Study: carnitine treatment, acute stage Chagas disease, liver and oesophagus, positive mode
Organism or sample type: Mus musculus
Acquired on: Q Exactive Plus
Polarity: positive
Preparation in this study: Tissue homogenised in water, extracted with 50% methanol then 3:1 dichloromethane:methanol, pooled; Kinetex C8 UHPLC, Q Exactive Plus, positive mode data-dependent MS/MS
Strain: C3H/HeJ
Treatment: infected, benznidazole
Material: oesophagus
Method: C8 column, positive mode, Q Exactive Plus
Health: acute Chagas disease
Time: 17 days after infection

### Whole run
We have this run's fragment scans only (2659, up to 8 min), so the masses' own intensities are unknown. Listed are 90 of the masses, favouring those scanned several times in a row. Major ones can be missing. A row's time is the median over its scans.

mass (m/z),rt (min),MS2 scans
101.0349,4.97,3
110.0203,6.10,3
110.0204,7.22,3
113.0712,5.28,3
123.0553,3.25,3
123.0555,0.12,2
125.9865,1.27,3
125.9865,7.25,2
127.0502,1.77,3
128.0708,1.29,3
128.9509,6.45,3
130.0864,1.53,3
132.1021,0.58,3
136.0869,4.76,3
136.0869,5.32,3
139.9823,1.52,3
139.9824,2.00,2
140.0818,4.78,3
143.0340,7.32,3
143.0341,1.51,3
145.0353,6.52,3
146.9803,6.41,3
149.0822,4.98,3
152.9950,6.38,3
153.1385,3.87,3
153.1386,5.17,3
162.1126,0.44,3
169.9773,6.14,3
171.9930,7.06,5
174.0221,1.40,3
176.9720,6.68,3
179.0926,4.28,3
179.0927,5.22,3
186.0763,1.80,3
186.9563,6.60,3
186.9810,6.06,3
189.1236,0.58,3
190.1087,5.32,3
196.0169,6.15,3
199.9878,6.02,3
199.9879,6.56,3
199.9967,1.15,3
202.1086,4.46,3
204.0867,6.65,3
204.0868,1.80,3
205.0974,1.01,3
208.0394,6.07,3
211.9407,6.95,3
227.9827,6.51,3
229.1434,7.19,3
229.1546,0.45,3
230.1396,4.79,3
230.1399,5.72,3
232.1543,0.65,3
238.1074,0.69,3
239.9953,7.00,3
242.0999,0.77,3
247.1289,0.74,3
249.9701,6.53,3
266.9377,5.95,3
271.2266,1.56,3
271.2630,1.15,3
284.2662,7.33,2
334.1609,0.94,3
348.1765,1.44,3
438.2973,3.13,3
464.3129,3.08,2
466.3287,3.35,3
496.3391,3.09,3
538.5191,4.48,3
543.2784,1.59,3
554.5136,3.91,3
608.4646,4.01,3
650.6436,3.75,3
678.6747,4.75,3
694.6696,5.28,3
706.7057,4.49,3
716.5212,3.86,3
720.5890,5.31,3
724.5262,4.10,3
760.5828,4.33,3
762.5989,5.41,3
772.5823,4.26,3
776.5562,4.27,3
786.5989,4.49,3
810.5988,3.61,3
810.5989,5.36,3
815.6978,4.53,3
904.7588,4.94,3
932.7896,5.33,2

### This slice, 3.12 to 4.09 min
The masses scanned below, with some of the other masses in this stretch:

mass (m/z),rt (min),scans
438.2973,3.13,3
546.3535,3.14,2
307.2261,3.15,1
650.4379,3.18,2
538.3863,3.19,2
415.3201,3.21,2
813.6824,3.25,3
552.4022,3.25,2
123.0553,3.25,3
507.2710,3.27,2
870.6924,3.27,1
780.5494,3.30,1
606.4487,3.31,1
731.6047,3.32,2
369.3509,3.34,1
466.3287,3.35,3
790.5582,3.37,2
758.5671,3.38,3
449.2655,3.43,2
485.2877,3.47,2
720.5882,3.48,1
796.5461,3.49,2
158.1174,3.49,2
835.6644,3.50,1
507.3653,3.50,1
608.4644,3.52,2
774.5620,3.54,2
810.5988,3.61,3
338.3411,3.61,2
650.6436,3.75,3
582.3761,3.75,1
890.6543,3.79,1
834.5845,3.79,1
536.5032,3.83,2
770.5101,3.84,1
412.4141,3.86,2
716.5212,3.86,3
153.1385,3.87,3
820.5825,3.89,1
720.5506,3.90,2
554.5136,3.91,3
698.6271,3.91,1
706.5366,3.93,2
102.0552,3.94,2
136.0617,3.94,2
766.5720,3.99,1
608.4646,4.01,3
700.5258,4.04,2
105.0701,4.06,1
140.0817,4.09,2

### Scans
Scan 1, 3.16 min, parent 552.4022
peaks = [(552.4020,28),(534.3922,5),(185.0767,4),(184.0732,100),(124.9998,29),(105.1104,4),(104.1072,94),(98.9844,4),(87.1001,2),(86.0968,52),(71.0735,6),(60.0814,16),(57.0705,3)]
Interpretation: [M+H]+ of LPC 20:0, C28H58NO7P (rule-based lipid annotation). The spectrum gives chain length, not branching or attachment site.
Peak formulas, by exact mass: 60.0814 C3H10N+; 86.0968 C5H12N+; 104.1072 C5H14NO+; 124.9998 C2H6O4P+; 184.0732 C5H15NO4P+; 534.3922 C28H57NO6P+ (H2O lost); 552.4020 C28H59NO7P+ precursor

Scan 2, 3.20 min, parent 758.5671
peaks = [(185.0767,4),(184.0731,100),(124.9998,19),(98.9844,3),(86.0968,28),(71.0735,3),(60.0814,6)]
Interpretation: phosphatidylcholine; PC 34:2; C42H80NO8P; [M+H]+.
Peak formulas, by exact mass: 60.0814 C3H10N+; 86.0968 C5H12N+; 124.9998 C2H6O4P+; 184.0731 C5H15NO4P+

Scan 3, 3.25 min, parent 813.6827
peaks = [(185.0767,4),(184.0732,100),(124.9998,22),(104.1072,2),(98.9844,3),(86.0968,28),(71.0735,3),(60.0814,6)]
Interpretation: sphingomyelin; SM 42:2;O2; C47H93N2O6P; [M+H]+. Only the total of carbons and double bonds is known.
Peak formulas, by exact mass: 60.0814 C3H10N+; 86.0968 C5H12N+; 124.9998 C2H6O4P+; 184.0732 C5H15NO4P+

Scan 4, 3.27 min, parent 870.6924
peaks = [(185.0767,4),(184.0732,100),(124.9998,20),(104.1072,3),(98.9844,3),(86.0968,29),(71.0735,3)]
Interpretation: Fragments are those of a phosphatidylcholine. Mass fits PC 42:2, C50H96NO8P, as [M+H]+.
Peak formulas, by exact mass: 86.0968 C5H12N+; 124.9998 C2H6O4P+; 184.0732 C5H15NO4P+

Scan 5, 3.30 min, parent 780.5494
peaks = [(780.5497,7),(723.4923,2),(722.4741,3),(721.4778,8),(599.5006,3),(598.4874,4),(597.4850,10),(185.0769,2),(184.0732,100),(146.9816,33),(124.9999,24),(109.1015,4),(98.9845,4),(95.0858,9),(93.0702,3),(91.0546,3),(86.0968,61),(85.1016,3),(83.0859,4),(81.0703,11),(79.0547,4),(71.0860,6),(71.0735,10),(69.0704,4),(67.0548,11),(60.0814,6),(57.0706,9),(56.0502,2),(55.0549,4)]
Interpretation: Best ion formula, uncertain: C42H80NNaO8P+. This ion alone may not settle the call.
Peak formulas, by exact mass: 57.0706 C4H9+; 60.0814 C3H10N+; 67.0548 C5H7+; 69.0704 C5H9+; 71.0860 C5H11+; 79.0547 C6H7+; 81.0703 C6H9+; 86.0968 C5H12N+; 95.0858 C7H11+; 146.9816 C2H5NaO4P+; 721.4778 C39H71NaO8P+ (C3H9N lost); 780.5497 C42H80NNaO8P+ precursor

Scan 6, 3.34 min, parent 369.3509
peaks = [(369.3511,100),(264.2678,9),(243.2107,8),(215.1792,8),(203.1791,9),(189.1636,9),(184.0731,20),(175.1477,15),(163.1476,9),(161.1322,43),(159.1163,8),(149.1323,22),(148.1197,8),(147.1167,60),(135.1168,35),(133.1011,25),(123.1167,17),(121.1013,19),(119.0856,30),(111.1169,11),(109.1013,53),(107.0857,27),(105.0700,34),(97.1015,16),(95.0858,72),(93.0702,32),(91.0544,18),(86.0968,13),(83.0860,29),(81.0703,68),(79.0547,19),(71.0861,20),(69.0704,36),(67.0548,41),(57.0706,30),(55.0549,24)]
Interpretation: The ion is best explained as C27H45+.
Peak formulas, by exact mass: 55.0549 C4H7+; 57.0706 C4H9+; 67.0548 C5H7+; 69.0704 C5H9+; 71.0861 C5H11+; 79.0547 C6H7+; 81.0703 C6H9+; 83.0860 C6H11+; 91.0544 C7H7+; 93.0702 C7H9+; 95.0858 C7H11+; 97.1015 C7H13+; 105.0700 C8H9+; 107.0857 C8H11+; 109.1013 C8H13+; 111.1169 C8H15+; 119.0856 C9H11+; 121.1013 C9H13+; 123.1167 C9H15+; 133.1011 C10H13+; 135.1168 C10H15+; 147.1167 C11H15+; 149.1323 C11H17+; 159.1163 C12H15+; 161.1322 C12H17+; 163.1476 C12H19+; 175.1477 C13H19+; 189.1636 C14H21+; 203.1791 C15H23+; 215.1792 C16H23+; 243.2107 C18H27+; 369.3511 C27H45+ precursor

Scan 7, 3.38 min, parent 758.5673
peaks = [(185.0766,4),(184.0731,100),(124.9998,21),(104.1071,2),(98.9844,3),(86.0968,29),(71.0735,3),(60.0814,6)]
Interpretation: Fragments are those of a phosphatidylcholine. Mass fits PC 34:2, C42H80NO8P, as [M+H]+. Only the total of carbons and double bonds is known.
Peak formulas, by exact mass: 60.0814 C3H10N+; 86.0968 C5H12N+; 124.9998 C2H6O4P+; 184.0731 C5H15NO4P+

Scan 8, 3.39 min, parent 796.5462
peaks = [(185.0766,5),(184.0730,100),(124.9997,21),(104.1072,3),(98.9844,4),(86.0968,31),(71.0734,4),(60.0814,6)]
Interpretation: Ion formula C42H80NNaO9P+; adduct and structure open. Likely class: Glycerophospholipids. This ion alone may not settle the call.
Peak formulas, by exact mass: 60.0814 C3H10N+; 86.0968 C5H12N+

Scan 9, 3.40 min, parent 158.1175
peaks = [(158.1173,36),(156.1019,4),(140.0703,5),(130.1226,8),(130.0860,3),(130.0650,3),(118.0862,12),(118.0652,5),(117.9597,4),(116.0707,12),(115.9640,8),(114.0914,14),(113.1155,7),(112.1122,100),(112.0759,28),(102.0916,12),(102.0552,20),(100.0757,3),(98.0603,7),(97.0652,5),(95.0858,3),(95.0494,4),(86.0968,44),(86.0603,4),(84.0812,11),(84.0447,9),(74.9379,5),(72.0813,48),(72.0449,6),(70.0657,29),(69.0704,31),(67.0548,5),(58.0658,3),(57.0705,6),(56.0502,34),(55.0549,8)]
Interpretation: C8H16NO2+; most likely C8H15NO2 as [M+H]+. No structure assigned.
Peak formulas, by exact mass: 55.0549 C4H7+; 56.0502 C3H6N+; 57.0705 C4H9+; 67.0548 C5H7+ (C3H9NO2 lost); 69.0704 C5H9+ (C3H7NO2 lost); 70.0657 C4H8N+ (C4H8O2 lost); 72.0449 C3H6NO+ (C5H10O lost); 72.0813 C4H10N+ (C4H6O2 lost); 84.0447 C4H6NO+ (C4H10O lost); 84.0812 C5H10N+ (C3H6O2 lost); 86.0968 C5H12N+ (C3H4O2 lost); 97.0652 C6H9O+ (C2H7NO lost); 98.0603 C5H8NO+ (C3H8O lost); 102.0552 C4H8NO2+ (C4H8 lost); 102.0916 C5H12NO+ (C3H4O lost); 112.0759 C6H10NO+ (C2H6O lost); 112.1122 C7H14N+ (CH2O2 lost); 114.0914 C6H12NO+ (C2H4O lost); 116.0707 C5H10NO2+ (C3H6 lost); 118.0862 C5H12NO2+ (C3H4 lost); 130.1226 C7H16NO+ (CO lost); 158.1173 C8H16NO2+ precursor
Ranked candidates for C8H15NO2 [M+H]+: 2-(ethenylamino)-4-methylpentanoic acid, C=CNC(CC(C)C)C(=O)O: 0.12; 2-methyl-4-(2-methylpropyl)-1,3-oxazolidin-5-one, CC(C)CC1NC(C)OC1=O: 0.04; other: 0.84

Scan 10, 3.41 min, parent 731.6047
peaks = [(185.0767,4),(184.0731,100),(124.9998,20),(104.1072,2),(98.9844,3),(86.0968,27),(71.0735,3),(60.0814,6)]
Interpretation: SM 36:1;O2, C41H83N2O6P, [M+H]+; sphingomyelin by its class-specific fragments.
Peak formulas, by exact mass: 60.0814 C3H10N+; 86.0968 C5H12N+; 124.9998 C2H6O4P+; 184.0731 C5H15NO4P+

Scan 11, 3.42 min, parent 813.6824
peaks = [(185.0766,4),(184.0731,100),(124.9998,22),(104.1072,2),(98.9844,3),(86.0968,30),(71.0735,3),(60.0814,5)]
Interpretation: Fragments are those of a sphingomyelin. Mass fits SM 42:2;O2, C47H93N2O6P, as [M+H]+. Sum composition; the individual chains are not resolved.
Peak formulas, by exact mass: 60.0814 C3H10N+; 86.0968 C5H12N+; 124.9998 C2H6O4P+; 184.0731 C5H15NO4P+

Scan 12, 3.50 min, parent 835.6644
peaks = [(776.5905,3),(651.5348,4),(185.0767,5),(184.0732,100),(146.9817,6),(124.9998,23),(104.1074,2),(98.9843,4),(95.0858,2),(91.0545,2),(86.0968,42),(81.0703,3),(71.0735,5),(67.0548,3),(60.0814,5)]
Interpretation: Best ion formula, uncertain: C47H93N2NaO6P+.
Peak formulas, by exact mass: 60.0814 C3H10N+; 86.0968 C5H12N+; 146.9817 C2H5NaO4P+

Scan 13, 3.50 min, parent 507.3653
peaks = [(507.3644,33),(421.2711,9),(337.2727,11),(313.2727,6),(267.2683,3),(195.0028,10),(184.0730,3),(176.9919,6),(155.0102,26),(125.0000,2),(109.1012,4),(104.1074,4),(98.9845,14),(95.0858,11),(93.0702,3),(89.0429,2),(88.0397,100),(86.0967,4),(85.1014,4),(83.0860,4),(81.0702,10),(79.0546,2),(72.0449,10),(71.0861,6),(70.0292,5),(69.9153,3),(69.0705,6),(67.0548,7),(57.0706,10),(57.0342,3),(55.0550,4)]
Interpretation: Ion formula C28H52NaO6+; adduct and structure open. A better scan would help confirm this.

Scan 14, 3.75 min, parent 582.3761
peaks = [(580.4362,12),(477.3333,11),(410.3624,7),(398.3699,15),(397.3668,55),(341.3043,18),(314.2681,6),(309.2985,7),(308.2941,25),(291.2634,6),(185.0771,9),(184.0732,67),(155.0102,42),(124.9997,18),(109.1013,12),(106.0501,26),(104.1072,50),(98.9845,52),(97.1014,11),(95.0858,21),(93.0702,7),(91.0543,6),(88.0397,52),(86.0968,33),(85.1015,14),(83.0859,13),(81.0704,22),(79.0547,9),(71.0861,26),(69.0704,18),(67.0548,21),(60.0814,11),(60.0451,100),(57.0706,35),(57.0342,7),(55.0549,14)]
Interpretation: A weak lead: LPS 22:0, C28H56NO9P, [M+H]+.
Peak formulas, by exact mass: 55.0549 C4H7+; 57.0342 C3H5O+; 57.0706 C4H9+; 60.0451 C2H6NO+; 60.0814 C3H10N+; 67.0548 C5H7+; 69.0704 C5H9+; 71.0861 C5H11+; 79.0547 C6H7+; 81.0704 C6H9+; 83.0859 C6H11+; 85.1015 C6H13+; 86.0968 C5H12N+; 88.0397 C3H6NO2+; 91.0543 C7H7+; 93.0702 C7H9+; 95.0858 C7H11+; 97.1014 C7H13+; 98.9845 H4O4P+; 104.1072 C5H14NO+; 106.0501 C3H8NO3+; 109.1013 C8H13+; 124.9997 C2H6O4P+; 155.0102 C3H8O5P+; 184.0732 C5H15NO4P+; 308.2941 C20H38NO+; 341.3043 C21H41O3+; 397.3668 C25H49O3+; 410.3624 C25H48NO3+; 477.3333 C25H50O6P+

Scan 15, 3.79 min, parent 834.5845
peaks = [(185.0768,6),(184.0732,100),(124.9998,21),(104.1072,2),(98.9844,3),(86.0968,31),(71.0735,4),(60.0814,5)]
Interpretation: A weak lead: PC 36:2;O3, C44H84NO11P, [M+H]+.
Peak formulas, by exact mass: 60.0814 C3H10N+; 86.0968 C5H12N+; 124.9998 C2H6O4P+; 184.0732 C5H15NO4P+

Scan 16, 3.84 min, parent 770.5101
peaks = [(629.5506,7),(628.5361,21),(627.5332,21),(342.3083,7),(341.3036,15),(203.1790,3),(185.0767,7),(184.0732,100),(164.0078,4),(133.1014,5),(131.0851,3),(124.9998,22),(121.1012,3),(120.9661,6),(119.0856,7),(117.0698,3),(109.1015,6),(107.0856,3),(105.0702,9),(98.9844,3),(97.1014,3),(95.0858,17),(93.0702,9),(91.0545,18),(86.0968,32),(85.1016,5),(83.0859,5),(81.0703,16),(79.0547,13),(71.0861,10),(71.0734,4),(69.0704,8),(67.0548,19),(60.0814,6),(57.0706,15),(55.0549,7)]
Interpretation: Best ion formula, uncertain: C43H74NNaO7P+. Likely class: Glycerophospholipids. This ion alone may not settle the call.
Peak formulas, by exact mass: 55.0549 C4H7+; 57.0706 C4H9+; 60.0814 C3H10N+; 67.0548 C5H7+; 69.0704 C5H9+; 71.0861 C5H11+; 79.0547 C6H7+; 81.0703 C6H9+; 83.0859 C6H11+; 85.1016 C6H13+; 86.0968 C5H12N+; 91.0545 C7H7+; 93.0702 C7H9+; 95.0858 C7H11+; 105.0702 C8H9+; 109.1015 C8H13+; 119.0856 C9H11+; 133.1014 C10H13+

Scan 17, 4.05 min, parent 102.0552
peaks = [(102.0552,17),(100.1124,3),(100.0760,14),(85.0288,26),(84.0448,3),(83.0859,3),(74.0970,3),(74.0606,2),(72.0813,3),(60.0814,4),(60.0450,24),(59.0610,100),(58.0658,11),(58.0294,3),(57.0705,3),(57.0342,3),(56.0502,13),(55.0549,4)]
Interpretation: C4H8NO2+; most likely C4H7NO2 as [M+H]+. No structure assigned.

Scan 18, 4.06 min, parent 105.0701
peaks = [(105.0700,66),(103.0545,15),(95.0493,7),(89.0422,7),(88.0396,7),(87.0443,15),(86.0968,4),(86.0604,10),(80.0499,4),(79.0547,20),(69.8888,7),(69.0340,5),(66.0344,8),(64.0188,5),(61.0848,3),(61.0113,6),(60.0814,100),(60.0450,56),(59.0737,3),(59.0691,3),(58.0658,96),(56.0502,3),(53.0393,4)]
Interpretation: Ion formula C8H9+; adduct and structure open. Possibly formed in the source.

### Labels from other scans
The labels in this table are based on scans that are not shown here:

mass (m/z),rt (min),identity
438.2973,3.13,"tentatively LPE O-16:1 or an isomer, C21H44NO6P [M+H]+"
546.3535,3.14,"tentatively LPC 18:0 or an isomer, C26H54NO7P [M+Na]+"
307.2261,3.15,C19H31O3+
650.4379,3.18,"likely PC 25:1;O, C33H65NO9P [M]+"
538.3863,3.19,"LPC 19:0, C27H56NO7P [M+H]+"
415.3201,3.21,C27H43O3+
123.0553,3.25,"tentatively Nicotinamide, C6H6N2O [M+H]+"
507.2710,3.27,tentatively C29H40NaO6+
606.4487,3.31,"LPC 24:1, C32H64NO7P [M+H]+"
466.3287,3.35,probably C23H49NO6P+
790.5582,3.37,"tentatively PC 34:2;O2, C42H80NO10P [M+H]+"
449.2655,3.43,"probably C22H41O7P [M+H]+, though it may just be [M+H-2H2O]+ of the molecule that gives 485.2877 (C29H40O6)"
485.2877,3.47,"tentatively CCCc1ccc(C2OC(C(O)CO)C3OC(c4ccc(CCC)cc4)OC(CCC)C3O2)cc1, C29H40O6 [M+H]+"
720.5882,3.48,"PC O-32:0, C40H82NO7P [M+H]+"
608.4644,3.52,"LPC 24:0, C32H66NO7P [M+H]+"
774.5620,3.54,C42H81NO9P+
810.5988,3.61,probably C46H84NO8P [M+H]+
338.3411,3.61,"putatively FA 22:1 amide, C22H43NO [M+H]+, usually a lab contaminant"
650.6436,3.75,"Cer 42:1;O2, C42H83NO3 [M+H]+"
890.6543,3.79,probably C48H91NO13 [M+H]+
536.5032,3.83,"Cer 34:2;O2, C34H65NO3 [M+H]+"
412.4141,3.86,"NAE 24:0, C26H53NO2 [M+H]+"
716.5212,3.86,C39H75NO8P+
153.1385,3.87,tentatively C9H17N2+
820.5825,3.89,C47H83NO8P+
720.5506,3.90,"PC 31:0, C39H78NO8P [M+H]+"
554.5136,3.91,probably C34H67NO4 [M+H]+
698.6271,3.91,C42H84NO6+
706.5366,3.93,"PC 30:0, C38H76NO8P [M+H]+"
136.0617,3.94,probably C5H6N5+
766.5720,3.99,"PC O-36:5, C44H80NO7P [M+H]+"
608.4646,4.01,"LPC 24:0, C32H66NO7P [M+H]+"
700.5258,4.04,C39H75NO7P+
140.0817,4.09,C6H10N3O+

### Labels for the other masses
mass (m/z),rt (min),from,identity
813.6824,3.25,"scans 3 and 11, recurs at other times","SM 42:2;O2, C47H93N2O6P [M+H]+ (perhaps background, or a peak's tail)"
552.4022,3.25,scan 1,"LPC 20:0, C28H58NO7P [M+H]+"
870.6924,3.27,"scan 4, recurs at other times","PC 42:2, C50H96NO8P [M+H]+ (perhaps background, or a peak's tail)"
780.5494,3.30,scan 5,tentatively C42H80NNaO8P+
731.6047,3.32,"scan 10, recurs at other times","SM 36:1;O2, C41H83N2O6P [M+H]+ (perhaps background, or a peak's tail)"
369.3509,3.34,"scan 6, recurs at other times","C27H45+ (perhaps background, or a peak's tail)"
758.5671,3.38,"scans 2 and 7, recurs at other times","PC 34:2, C42H80NO8P [M+H]+ (perhaps background, or a peak's tail)"
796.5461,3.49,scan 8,probably C42H80NNaO9P+
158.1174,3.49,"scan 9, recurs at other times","probably C8H15NO2 [M+H]+ (perhaps background, or a peak's tail)"
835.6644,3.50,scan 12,tentatively C47H93N2NaO6P+
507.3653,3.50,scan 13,probably C28H52NaO6+
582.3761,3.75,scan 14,"tentatively LPS 22:0, C28H56NO9P [M+H]+"
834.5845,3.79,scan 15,"tentatively PC 36:2;O3, C44H84NO11P [M+H]+"
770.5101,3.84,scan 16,tentatively C43H74NNaO7P+
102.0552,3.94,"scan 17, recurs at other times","probably C4H7NO2 [M+H]+ (perhaps background, or a peak's tail)"
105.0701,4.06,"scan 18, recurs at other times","probably C8H9+ (perhaps background, or a peak's tail)"